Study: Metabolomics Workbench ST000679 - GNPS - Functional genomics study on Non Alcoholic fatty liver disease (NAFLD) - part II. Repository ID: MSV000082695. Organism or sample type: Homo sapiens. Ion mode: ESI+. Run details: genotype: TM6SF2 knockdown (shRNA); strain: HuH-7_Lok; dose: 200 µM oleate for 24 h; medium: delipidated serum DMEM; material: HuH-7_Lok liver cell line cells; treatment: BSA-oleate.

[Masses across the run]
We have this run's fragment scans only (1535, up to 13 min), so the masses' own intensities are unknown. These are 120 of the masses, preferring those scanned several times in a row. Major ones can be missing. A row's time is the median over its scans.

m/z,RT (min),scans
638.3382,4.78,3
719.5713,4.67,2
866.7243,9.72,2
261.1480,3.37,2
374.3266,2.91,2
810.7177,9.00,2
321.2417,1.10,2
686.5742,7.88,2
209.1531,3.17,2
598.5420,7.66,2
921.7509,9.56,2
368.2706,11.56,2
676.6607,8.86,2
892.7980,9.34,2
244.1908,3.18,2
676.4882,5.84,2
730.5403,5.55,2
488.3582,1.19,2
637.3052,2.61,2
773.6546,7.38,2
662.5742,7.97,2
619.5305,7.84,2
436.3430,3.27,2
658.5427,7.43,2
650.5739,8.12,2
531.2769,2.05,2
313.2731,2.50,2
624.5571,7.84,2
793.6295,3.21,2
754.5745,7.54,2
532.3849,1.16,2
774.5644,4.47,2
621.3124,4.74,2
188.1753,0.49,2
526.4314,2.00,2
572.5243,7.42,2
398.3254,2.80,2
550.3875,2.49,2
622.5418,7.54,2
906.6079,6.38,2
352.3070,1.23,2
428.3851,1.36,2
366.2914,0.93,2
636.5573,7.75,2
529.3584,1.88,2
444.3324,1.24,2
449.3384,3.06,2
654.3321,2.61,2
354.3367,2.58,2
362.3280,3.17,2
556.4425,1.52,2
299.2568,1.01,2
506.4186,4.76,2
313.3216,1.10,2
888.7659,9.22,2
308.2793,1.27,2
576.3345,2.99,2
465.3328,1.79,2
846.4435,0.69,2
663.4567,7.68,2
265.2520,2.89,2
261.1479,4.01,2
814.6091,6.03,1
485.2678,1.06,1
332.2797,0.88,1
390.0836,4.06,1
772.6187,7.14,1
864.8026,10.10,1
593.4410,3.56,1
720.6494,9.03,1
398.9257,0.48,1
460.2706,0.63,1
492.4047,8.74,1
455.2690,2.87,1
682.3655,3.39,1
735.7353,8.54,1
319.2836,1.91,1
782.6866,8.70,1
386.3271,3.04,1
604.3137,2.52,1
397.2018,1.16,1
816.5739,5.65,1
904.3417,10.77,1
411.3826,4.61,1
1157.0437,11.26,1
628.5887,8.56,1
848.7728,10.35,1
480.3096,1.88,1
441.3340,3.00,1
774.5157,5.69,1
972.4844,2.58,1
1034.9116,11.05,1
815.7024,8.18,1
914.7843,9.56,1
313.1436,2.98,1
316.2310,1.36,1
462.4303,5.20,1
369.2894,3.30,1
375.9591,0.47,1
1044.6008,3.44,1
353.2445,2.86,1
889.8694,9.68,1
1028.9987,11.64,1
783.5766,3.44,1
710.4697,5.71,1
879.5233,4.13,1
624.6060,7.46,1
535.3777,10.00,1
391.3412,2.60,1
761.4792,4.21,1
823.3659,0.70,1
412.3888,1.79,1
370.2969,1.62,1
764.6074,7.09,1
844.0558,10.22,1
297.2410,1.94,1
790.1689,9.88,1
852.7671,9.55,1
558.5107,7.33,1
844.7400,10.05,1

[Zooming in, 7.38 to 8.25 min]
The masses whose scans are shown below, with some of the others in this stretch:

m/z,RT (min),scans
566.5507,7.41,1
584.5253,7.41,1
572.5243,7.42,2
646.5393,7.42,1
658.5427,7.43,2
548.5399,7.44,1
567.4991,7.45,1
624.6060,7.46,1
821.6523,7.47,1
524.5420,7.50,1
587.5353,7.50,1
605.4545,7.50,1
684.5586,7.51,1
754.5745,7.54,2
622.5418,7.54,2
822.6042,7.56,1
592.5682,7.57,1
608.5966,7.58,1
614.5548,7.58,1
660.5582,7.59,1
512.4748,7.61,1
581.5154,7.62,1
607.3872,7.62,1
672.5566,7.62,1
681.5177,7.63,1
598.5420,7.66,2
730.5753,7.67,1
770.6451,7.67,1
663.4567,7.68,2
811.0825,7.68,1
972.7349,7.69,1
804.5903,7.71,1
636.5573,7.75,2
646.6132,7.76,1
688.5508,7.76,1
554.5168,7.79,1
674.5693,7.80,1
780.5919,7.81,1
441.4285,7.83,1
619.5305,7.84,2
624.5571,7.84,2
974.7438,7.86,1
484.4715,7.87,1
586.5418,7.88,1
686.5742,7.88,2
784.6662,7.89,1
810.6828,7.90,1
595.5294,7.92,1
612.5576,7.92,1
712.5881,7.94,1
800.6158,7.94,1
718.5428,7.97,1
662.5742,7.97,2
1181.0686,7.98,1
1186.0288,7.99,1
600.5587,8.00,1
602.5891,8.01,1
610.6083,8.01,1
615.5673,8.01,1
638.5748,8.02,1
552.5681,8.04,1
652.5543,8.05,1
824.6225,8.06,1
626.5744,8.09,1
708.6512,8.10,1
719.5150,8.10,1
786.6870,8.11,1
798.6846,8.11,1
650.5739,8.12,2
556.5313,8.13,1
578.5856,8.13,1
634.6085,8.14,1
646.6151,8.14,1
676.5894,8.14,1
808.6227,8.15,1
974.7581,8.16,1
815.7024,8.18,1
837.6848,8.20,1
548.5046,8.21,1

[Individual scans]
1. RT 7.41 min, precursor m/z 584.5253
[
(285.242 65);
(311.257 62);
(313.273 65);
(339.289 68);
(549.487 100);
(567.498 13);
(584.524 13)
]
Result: Fragments are those of a diacylglycerol. Mass fits DG 32:1, C35H66O5, as [M+NH4]+.
Peak formulas, by exact mass: 584.524 = C35H70NO5+ precursor | 567.498 = C35H67O5+ loss of NH3 | 549.487 = C35H65O4+ loss of H2O + NH3 | 339.289 = C21H39O3+ | 313.273 = C19H37O3+ | 311.257 = C19H35O3+ | 285.242 = C17H33O3+

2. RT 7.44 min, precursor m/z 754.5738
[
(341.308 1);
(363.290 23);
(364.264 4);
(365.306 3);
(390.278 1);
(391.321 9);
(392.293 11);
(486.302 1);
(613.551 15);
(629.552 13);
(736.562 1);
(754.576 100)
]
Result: Tentatively the lipid PE O-38:4 (C43H80NO7P, [M+H]+). Confidence 0.58.
Peak formulas, by exact mass: 754.576 = C43H81NO7P+ precursor | 736.562 = C43H79NO6P+ loss of H2O | 629.552 = C41H73O4+ | 391.321 = C25H43O3+ | 365.306 = C23H41O3+ | 364.264 = C25H34NO+ | 363.290 = C23H39O3+

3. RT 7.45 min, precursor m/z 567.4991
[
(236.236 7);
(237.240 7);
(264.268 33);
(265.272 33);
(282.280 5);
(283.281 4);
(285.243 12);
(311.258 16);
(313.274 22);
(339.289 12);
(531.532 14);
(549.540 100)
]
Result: Appears at about the same time as scan 1, and together they fit one molecule, C35H66O5, as [M+NH4]+ there and [M+H]+ here. The ion is then C35H67O5+.

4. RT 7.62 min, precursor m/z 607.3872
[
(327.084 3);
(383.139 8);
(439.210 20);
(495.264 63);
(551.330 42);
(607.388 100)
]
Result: C38H56O4P+; most likely C38H55O4P as [M+H]+. No structure assigned. Confidence 0.87. Likely class: Organic phosphoric acids and derivatives.
Ranked candidates for C38H55O4P [M+H]+: 16% CC(C)(C)c1ccc(OP(=O)(Oc2ccc(C(C)(C)C)cc2C(C)(C)C)Oc2ccc(C(C)(C)C)cc2C(C)(C)C)cc1 (in silico) | 4% (2-tert-butylphenyl) bis(2,4-ditert-butylphenyl) phosphate, CC(C)(C)c1ccc(OP(=O)(Oc2ccccc2C(C)(C)C)Oc2ccc(C(C)(C)C)cc2C(C)(C)C)c(C(C)(C)C)c1 | 80% none of these
Peak formulas, by exact mass: 607.388 = C38H56O4P+ precursor | 551.330 = C34H48O4P+ loss of C4H8 | 495.264 = C30H40O4P+ | 383.139 = C22H24O4P+

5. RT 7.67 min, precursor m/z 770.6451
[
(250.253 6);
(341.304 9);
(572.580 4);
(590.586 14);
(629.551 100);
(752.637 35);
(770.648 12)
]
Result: Composition C45H88NO8+; not identified further.

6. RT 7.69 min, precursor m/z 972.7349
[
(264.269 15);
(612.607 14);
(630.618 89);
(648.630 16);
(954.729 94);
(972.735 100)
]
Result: Composition C54H102NO13+; not identified further. Confidence 1.00. Likely class: Sphingolipids.
Peak formulas, by exact mass: 972.735 = C54H102NO13+ precursor | 648.630 = C42H82NO3+ | 630.618 = C42H80NO2+ | 612.607 = C42H78NO+ | 264.269 = C18H34N+

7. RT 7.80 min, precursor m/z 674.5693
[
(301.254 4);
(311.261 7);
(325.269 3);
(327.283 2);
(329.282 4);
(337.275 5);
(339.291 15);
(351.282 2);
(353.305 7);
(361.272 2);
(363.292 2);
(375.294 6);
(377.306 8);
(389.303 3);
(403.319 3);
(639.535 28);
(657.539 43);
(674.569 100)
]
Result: Tentative composition C42H76NO5+. Confidence 0.79.
Peak formulas, by exact mass: 674.569 = C42H76NO5+ precursor | 639.535 = C42H71O4+ loss of H2O + NH3 | 403.319 = C26H43O3+ | 389.303 = C25H41O3+ | 377.306 = C24H41O3+ | 361.272 = C23H37O3+ | 353.305 = C22H41O3+ | 339.291 = C24H37N+• | 337.275 = C21H37O3+ | 329.282 = C23H37O+ | 311.261 = C22H33N+• | 301.254 = C21H33O+

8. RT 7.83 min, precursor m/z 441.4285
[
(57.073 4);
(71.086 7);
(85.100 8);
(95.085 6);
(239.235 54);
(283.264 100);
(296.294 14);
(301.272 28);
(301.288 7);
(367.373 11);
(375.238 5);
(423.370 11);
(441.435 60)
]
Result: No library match. No confident formula. By mass alone: 95.085 C7H11+, 71.086 C5H11+.

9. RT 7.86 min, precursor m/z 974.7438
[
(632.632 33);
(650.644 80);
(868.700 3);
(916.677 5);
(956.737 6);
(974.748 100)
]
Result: Likely the lipid Hex2Cer 42:2;O2 (C54H101NO13, [M+H]+). What was isolated is the M+2 isotope of that ion. Confidence 0.81.

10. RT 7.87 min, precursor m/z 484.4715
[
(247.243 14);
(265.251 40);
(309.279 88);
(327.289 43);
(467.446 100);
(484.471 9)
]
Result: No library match. Ranked ion formulas (unconfirmed): C30H62NO3+ 0.87. If C30H62NO3+: peaks explained: 467.446 C30H59O3+, 327.289 C20H39O3+, 265.251 C18H33O+, 247.243 C18H31+. Losses from the precursor: NH3 to 467.446.

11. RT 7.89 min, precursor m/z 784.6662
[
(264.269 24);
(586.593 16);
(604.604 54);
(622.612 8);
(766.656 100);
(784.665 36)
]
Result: C46H90NO8+; most likely C46H89NO8 as [M+H]+. No structure assigned. Confidence 1.00. Likely class: Sphingolipids.
Peak formulas, by exact mass: 784.665 = C46H90NO8+ precursor | 766.656 = C46H88NO7+ loss of H2O | 622.612 = C40H80NO3+ | 604.604 = C40H78NO2+ | 586.593 = C40H76NO+ | 264.269 = C18H34N+

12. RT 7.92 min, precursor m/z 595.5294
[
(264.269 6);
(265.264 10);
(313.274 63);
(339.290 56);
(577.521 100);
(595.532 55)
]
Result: Tentative composition C37H71O5+.
Peak formulas, by exact mass: 595.532 = C37H71O5+ precursor | 577.521 = C37H69O4+ loss of H2O | 339.290 = C21H39O3+ | 313.274 = C19H37O3+

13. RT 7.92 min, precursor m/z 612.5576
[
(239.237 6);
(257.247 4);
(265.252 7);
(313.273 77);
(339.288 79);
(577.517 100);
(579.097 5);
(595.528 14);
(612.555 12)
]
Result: DG 16:0_18:1, C37H70O5, [M+NH4]+; diacylglycerol by its class-specific fragments.
Peak formulas, by exact mass: 612.555 = C37H74NO5+ precursor | 595.528 = C37H71O5+ loss of NH3 | 577.517 = C37H69O4+ loss of H2O + NH3 | 339.288 = C21H39O3+ | 313.273 = C19H37O3+ | 265.252 = C18H33O+ | 257.247 = C16H33O2+ | 239.237 = C16H31O+

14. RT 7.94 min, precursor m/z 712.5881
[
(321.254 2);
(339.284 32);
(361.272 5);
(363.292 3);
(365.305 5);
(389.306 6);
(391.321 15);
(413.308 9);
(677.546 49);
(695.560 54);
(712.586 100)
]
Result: Fragments are those of a diacylglycerol. Mass fits DG 42:7, C45H74O5, as [M+NH4]+.
Peak formulas, by exact mass: 712.586 = C45H78NO5+ precursor | 695.560 = C45H75O5+ loss of NH3 | 677.546 = C45H73O4+ loss of H2O + NH3 | 391.321 = C25H43O3+ | 389.306 = C25H41O3+ | 365.305 = C23H41O3+ | 361.272 = C23H37O3+

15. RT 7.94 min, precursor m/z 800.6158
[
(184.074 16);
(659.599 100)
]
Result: Composition C45H87NO8P+; not identified further. Confidence 1.00. Likely class: Glycerophospholipids.
Peak formulas, by exact mass: 659.599 = C43H79O4+ | 184.074 = C5H15NO4P+

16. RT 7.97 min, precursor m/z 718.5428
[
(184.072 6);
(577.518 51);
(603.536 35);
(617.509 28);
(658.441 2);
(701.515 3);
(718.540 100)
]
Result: Composition C39H77NO8P+; not identified further. Confidence 0.99. Likely class: Glycerophospholipids.
Peak formulas, by exact mass: 718.540 = C39H77NO8P+ precursor | 701.515 = C39H74O8P+ loss of NH3 | 577.518 = C37H69O4+

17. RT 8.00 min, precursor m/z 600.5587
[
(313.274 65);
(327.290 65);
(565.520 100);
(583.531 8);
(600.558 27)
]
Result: DG 16:0_17:0, C36H70O5, [M+NH4]+; diacylglycerol by its class-specific fragments.
Peak formulas, by exact mass: 600.558 = C36H74NO5+ precursor | 583.531 = C36H71O5+ loss of NH3 | 565.520 = C36H69O4+ loss of H2O + NH3 | 327.290 = C20H39O3+ | 313.274 = C19H37O3+

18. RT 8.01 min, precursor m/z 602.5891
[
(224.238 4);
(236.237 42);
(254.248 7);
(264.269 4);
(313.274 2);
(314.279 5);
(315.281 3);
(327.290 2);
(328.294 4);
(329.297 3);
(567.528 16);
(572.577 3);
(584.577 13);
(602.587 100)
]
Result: Tentatively the lipid Cer 40:2;O2 (C40H77NO3, [M+H-H2O]+). Confidence 0.54.
Peak formulas, by exact mass: 602.587 = C40H76NO2+ precursor | 584.577 = C40H74NO+ loss of H2O | 572.577 = C39H74NO+ loss of CH2O | 264.269 = C18H34N+ | 254.248 = C16H32NO+ | 236.237 = C16H30N+ | 224.238 = C15H30N+

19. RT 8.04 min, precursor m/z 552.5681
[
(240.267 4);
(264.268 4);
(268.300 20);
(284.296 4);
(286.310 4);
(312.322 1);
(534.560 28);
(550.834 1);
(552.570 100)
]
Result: C36H74NO2+; most likely C36H73NO2 as [M+H]+. No structure assigned. Confidence 0.98.
Peak formulas, by exact mass: 552.570 = C36H74NO2+ precursor | 534.560 = C36H72NO+ loss of H2O | 286.310 = C18H40NO+ | 284.296 = C18H38NO+ | 268.300 = C18H38N+ | 264.268 = C18H34N+ | 240.267 = C16H34N+

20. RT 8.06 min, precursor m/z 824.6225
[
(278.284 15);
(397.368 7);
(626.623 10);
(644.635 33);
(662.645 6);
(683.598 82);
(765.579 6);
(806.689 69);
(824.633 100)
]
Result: PE 42:4, C47H86NO8P, [M+H]+; phosphatidylethanolamine by its class-specific fragments. Sum composition; the individual chains are not resolved.
Peak formulas, by exact mass: 765.579 = C45H82O7P+ loss of C2H5NO | 683.598 = C45H79O4+ | 662.645 = C43H84NO3+ | 644.635 = C43H82NO2+ | 626.623 = C43H80NO+ | 397.368 = C25H49O3+ | 278.284 = C19H36N+

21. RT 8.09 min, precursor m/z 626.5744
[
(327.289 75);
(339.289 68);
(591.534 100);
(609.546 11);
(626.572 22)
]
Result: [M+NH4]+ of DG 17:0_18:1, C38H72O5 (rule-based lipid annotation). Double-bond positions are not determined.
Peak formulas, by exact mass: 626.572 = C38H76NO5+ precursor | 609.546 = C38H73O5+ loss of NH3 | 591.534 = C38H71O4+ loss of H2O + NH3 | 339.289 = C21H39O3+ | 327.289 = C20H39O3+

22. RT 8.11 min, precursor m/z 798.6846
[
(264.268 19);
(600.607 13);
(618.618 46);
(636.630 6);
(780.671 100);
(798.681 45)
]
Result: C47H92NO8+; most likely C47H91NO8 as [M+H]+. No structure assigned. Confidence 1.00. Likely class: Sphingolipids.
Peak formulas, by exact mass: 798.681 = C47H92NO8+ precursor | 780.671 = C47H90NO7+ loss of H2O | 636.630 = C41H82NO3+ | 618.618 = C41H80NO2+ | 600.607 = C41H78NO+ | 264.268 = C18H34N+

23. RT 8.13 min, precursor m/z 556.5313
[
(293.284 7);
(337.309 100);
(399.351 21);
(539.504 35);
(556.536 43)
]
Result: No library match. Ranked ion formulas (unconfirmed): C34H70NO4+ 0.31. Losses from the precursor: NH3 to 539.504.

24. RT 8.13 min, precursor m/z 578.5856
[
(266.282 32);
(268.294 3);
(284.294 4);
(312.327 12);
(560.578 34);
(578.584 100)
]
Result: Composition C38H76NO2+; not identified further. Confidence 1.00.
Peak formulas, by exact mass: 578.584 = C38H76NO2+ precursor | 560.578 = C38H74NO+ loss of H2O | 312.327 = C20H42NO+ | 284.294 = C18H38NO+ | 266.282 = C18H36N+

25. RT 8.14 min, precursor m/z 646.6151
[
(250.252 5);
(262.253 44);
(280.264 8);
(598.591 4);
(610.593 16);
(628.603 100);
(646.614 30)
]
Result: C42H80NO3+; most likely C42H79NO3 as [M+H]+. No structure assigned. Confidence 0.99. Likely class: Sphingolipids.
Peak formulas, by exact mass: 646.614 = C42H80NO3+ precursor | 628.603 = C42H78NO2+ loss of H2O | 610.593 = C42H76NO+ loss of 2 H2O | 598.591 = C41H76NO+ loss of CH4O2 | 280.264 = C18H34NO+ | 262.253 = C18H32N+ | 250.252 = C17H32N+

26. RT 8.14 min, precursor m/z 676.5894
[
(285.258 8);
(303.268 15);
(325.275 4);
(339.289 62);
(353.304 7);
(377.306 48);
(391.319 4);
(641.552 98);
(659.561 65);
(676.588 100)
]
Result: Lipid: DG 18:1_21:3 (C42H74O5, [M+NH4]+).
Peak formulas, by exact mass: 676.588 = C42H78NO5+ precursor | 659.561 = C42H75O5+ loss of NH3 | 641.552 = C42H73O4+ loss of H2O + NH3 | 391.319 = C25H43O3+ | 377.306 = C24H41O3+ | 353.304 = C22H41O3+ | 339.289 = C21H39O3+ | 325.275 = C20H37O3+ | 303.268 = C21H35O+ | 285.258 = C21H33+

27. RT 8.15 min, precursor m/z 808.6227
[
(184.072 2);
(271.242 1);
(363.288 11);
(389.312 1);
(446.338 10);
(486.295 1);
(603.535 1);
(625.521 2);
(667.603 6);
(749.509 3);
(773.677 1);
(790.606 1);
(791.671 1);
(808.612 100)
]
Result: Composition C47H87NO7P+; not identified further. Confidence 1.00. Likely class: Glycerophospholipids.
Peak formulas, by exact mass: 808.612 = C47H87NO7P+ precursor | 790.606 = C47H85NO6P+ loss of H2O | 667.603 = C45H79O3+ | 603.535 = C39H71O4+ | 486.295 = C25H45NO6P+ | 446.338 = C24H49NO4P+ | 363.288 = C23H39O3+ | 271.242 = C20H31+ | 184.072 = C5H15NO4P+

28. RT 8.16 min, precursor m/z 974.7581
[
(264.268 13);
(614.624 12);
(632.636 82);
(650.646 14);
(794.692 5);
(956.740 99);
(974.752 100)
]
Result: C54H104NO13+; most likely C54H103NO13 as [M+H]+. No structure assigned. Confidence 1.00. Likely class: Sphingolipids.
Peak formulas, by exact mass: 974.752 = C54H104NO13+ precursor | 956.740 = C54H102NO12+ loss of H2O | 650.646 = C42H84NO3+ | 632.636 = C42H82NO2+ | 614.624 = C42H80NO+ | 264.268 = C18H34N+

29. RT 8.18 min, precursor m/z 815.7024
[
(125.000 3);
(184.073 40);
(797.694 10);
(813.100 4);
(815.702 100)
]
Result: sphingomyelin; SM 42:1;O2; C47H95N2O6P; [M+H]+.
Peak formulas, by exact mass: 815.702 = C47H96N2O6P+ precursor | 184.073 = C5H15NO4P+ | 125.000 = C2H6O4P+

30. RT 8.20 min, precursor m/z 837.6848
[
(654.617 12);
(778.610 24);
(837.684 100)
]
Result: Elutes with scan 29, and together they fit one molecule, C47H95N2O6P, as [M+H]+ there and [M+Na]+ here. [M+Na]+ of SM 42:1;O2, C47H95N2O6P. Confidence 0.94.
Peak formulas, by exact mass: 837.684 = C47H95N2NaO6P+ precursor | 778.610 = C44H86NNaO6P+ loss of C3H9N

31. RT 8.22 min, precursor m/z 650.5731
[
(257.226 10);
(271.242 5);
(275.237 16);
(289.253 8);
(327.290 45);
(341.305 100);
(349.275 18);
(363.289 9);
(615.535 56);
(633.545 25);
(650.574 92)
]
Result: Fragments are those of a diacylglycerol. Mass fits DG 37:3, C40H72O5, as [M+NH4]+.
Peak formulas, by exact mass: 650.574 = C40H76NO5+ precursor | 633.545 = C40H73O5+ loss of NH3 | 615.535 = C40H71O4+ loss of H2O + NH3 | 363.289 = C23H39O3+ | 349.275 = C22H37O3+ | 341.305 = C21H41O3+ | 327.290 = C20H39O3+ | 289.253 = C20H33O+ | 275.237 = C19H31O+ | 271.242 = C20H31+ | 257.226 = C19H29+

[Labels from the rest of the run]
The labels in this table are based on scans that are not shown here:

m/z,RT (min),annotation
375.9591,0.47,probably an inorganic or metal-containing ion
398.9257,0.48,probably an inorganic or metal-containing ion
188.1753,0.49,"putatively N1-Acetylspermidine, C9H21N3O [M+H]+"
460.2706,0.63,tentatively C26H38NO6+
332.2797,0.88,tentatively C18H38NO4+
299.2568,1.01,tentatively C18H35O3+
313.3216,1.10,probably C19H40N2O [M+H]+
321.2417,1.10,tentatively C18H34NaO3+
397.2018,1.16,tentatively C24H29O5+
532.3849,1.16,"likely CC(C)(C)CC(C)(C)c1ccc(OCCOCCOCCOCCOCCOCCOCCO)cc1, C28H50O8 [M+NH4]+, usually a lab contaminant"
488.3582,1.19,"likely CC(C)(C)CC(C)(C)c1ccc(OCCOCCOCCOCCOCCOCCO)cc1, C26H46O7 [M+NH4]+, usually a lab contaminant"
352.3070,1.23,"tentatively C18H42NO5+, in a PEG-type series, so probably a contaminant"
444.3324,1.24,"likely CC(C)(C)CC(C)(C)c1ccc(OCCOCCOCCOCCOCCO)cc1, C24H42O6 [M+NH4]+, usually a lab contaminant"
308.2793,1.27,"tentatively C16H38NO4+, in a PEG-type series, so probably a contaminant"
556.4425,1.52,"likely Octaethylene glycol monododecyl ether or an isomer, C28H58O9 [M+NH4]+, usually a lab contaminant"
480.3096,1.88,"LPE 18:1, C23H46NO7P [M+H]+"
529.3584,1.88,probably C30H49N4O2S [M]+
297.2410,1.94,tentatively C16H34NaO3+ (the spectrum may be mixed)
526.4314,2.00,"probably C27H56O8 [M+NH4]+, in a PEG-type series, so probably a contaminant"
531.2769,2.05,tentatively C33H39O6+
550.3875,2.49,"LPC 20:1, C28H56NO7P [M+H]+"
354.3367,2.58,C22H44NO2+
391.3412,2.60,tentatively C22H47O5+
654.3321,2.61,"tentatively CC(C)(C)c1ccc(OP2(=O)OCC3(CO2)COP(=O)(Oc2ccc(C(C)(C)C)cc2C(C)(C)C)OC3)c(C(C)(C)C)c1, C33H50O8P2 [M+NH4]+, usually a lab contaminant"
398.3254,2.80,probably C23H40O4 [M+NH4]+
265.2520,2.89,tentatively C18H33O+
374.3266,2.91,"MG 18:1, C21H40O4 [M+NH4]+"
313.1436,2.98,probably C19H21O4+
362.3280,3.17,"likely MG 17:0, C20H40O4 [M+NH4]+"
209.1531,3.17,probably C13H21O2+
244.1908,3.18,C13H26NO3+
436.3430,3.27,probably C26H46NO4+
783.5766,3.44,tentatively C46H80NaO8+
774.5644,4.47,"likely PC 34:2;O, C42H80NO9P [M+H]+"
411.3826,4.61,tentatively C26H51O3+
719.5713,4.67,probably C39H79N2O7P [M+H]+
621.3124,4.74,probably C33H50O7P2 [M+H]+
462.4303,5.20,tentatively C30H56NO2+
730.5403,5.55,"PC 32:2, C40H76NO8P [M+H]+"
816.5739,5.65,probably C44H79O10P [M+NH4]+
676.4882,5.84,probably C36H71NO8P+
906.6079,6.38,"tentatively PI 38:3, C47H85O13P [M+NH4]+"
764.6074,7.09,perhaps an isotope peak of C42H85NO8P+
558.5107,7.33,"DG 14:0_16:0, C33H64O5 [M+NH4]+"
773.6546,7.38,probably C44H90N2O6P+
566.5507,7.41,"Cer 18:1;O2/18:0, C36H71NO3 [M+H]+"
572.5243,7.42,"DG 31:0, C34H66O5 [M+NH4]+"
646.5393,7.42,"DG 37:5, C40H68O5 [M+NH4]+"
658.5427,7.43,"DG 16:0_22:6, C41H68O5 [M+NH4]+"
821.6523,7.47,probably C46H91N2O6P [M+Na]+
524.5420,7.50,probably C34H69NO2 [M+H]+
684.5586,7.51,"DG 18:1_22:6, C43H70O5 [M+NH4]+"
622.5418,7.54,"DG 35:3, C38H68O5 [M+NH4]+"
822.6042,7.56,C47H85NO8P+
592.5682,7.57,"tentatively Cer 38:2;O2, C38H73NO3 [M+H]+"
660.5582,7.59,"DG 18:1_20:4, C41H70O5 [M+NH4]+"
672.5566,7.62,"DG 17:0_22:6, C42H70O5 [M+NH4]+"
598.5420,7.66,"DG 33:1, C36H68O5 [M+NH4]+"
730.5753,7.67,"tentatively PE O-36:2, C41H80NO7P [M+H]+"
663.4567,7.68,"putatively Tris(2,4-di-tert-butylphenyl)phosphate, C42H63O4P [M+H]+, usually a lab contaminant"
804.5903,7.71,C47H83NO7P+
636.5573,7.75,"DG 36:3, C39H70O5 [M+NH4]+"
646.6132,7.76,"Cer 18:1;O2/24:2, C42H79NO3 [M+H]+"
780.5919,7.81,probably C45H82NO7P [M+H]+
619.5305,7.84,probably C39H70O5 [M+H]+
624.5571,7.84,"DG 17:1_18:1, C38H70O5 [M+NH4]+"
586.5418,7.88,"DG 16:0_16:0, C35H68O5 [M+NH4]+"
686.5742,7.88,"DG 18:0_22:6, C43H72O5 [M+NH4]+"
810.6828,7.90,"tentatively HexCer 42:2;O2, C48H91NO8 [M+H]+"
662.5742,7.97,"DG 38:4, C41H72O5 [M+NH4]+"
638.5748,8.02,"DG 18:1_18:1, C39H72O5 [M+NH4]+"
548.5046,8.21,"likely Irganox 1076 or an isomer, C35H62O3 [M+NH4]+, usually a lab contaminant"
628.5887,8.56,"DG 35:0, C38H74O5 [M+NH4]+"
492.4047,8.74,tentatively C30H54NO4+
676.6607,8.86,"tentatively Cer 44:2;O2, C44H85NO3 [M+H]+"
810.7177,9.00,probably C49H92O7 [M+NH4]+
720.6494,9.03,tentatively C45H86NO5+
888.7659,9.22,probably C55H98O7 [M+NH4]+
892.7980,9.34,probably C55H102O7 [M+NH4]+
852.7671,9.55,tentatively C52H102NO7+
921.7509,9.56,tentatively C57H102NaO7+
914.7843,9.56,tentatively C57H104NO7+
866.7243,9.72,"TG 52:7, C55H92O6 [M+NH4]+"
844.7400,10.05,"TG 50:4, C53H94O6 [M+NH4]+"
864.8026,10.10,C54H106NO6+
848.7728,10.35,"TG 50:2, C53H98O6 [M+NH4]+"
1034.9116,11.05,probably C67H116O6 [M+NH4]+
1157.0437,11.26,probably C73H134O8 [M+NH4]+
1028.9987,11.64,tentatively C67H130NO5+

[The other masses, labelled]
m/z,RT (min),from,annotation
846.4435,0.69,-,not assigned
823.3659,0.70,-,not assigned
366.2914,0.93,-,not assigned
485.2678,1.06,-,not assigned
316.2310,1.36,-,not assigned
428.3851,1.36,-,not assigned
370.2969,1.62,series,"likely an ethoxylated polymer, one of a series with steps of C2H4O"
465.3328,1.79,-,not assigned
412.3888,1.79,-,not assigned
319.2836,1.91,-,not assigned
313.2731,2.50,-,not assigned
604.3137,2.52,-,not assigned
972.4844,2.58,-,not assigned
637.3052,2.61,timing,"probably [M+H]+ of the molecule that gives 654.3321 (C33H50O8P2), usually a lab contaminant"
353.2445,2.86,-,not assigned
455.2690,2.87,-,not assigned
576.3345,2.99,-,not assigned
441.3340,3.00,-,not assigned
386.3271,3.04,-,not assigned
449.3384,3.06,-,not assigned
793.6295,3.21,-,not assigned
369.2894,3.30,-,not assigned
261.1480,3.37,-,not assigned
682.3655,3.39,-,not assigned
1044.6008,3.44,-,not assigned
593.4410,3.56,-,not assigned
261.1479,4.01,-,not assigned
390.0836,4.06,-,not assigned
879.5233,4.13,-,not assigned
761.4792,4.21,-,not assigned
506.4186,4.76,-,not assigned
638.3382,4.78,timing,probably [M+NH4]+ of the molecule that gives 621.3124 (C33H50O7P2)
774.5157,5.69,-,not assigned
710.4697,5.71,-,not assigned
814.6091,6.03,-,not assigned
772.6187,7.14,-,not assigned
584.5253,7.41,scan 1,"DG 32:1, C35H66O5 [M+NH4]+"
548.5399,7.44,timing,probably [M+H-H2O]+ of the molecule that gives 566.5507 (Cer 18:1;O2/18:0)
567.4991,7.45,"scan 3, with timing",probably [M+H]+ of the molecule that gives 584.5253 (DG 32:1)
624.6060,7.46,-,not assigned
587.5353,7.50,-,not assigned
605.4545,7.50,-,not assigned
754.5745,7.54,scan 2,"tentatively PE O-38:4, C43H80NO7P [M+H]+"
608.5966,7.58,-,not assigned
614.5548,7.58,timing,probably [M+Na]+ of the molecule that gives 592.5682 (tentatively Cer 38:2;O2)
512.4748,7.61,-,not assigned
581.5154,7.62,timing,probably [M+H]+ of the molecule that gives 598.5420 (DG 33:1)
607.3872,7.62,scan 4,probably C38H55O4P [M+H]+
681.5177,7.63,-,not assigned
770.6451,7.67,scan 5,probably C45H88NO8+
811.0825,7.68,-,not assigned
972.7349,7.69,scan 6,C54H102NO13+
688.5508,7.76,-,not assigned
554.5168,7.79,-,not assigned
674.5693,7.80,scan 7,tentatively C42H76NO5+
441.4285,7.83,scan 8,not assigned
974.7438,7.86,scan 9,perhaps an isotope peak of C54H102NO13+
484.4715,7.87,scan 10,not assigned
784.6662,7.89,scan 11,probably C46H89NO8 [M+H]+
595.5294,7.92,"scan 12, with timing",probably [M+H]+ of the molecule that gives 612.5576 (DG 16:0_18:1)
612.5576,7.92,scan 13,"DG 16:0_18:1, C37H70O5 [M+NH4]+"
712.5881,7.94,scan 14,"DG 42:7, C45H74O5 [M+NH4]+"
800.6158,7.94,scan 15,C45H87NO8P+
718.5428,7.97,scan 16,C39H77NO8P+
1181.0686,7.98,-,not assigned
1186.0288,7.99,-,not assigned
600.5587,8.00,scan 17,"DG 16:0_17:0, C36H70O5 [M+NH4]+"
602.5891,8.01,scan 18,"tentatively Cer 40:2;O2, C40H77NO3 [M+H-H2O]+"
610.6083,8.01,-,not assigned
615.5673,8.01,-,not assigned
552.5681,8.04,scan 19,probably C36H73NO2 [M+H]+
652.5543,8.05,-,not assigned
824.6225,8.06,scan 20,"PE 42:4, C47H86NO8P [M+H]+"
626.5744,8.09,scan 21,"DG 17:0_18:1, C38H72O5 [M+NH4]+"
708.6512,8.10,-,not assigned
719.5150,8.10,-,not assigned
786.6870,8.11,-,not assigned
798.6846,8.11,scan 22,probably C47H91NO8 [M+H]+
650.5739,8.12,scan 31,"DG 37:3, C40H72O5 [M+NH4]+"
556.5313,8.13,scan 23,not assigned
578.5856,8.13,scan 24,C38H76NO2+
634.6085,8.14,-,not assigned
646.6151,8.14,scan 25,probably C42H79NO3 [M+H]+
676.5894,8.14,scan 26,"DG 18:1_21:3, C42H74O5 [M+NH4]+"
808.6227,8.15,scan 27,C47H87NO7P+
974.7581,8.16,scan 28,probably C54H103NO13 [M+H]+
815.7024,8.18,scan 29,"SM 42:1;O2, C47H95N2O6P [M+H]+"
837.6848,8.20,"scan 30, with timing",probably [M+Na]+ of the molecule that gives 815.7024 (SM 42:1;O2)
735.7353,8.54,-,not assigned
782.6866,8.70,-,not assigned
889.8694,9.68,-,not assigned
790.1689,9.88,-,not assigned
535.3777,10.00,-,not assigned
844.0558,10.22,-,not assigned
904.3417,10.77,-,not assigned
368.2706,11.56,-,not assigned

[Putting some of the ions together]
- At 2.61 min, 2 masses probably come from one molecule, tentatively CC(C)(C)c1ccc(OP2(=O)OCC3(CO2)COP(=O)(Oc2ccc(C(C)(C)C)cc2C(C)(C)C)OC3)c(C(C)(C)C)c1 (C33H50O8P2), usually a lab contaminant: 654.3321 [M+NH4]+ and 637.3052 [M+H]+.
- At 4.74 min, 2 masses probably come from one molecule, C33H50O7P2: 621.3124 [M+H]+ and 638.3382 [M+NH4]+.
- At 7.41 min, 2 masses probably come from one molecule, Cer 18:1;O2/18:0 (C36H71NO3): 566.5507 [M+H]+ and 548.5399 [M+H-H2O]+.
- At 7.41 min, 2 masses probably come from one molecule, DG 32:1 (C35H66O5): 584.5253 [M+NH4]+ and 567.4991 [M+H]+.
- At 7.57 min, 2 masses probably come from one molecule, tentatively Cer 38:2;O2 (C38H73NO3): 592.5682 [M+H]+ and 614.5548 [M+Na]+.
- At 7.66 min, 2 masses probably come from one molecule, DG 33:1 (C36H68O5): 598.5420 [M+NH4]+ and 581.5154 [M+H]+.
- At 7.92 min, 2 masses probably come from one molecule, DG 16:0_18:1 (C37H70O5): 612.5576 [M+NH4]+ and 595.5294 [M+H]+.
- At 8.18 min, 2 masses probably come from one molecule, SM 42:1;O2 (C47H95N2O6P): 815.7024 [M+H]+ and 837.6848 [M+Na]+.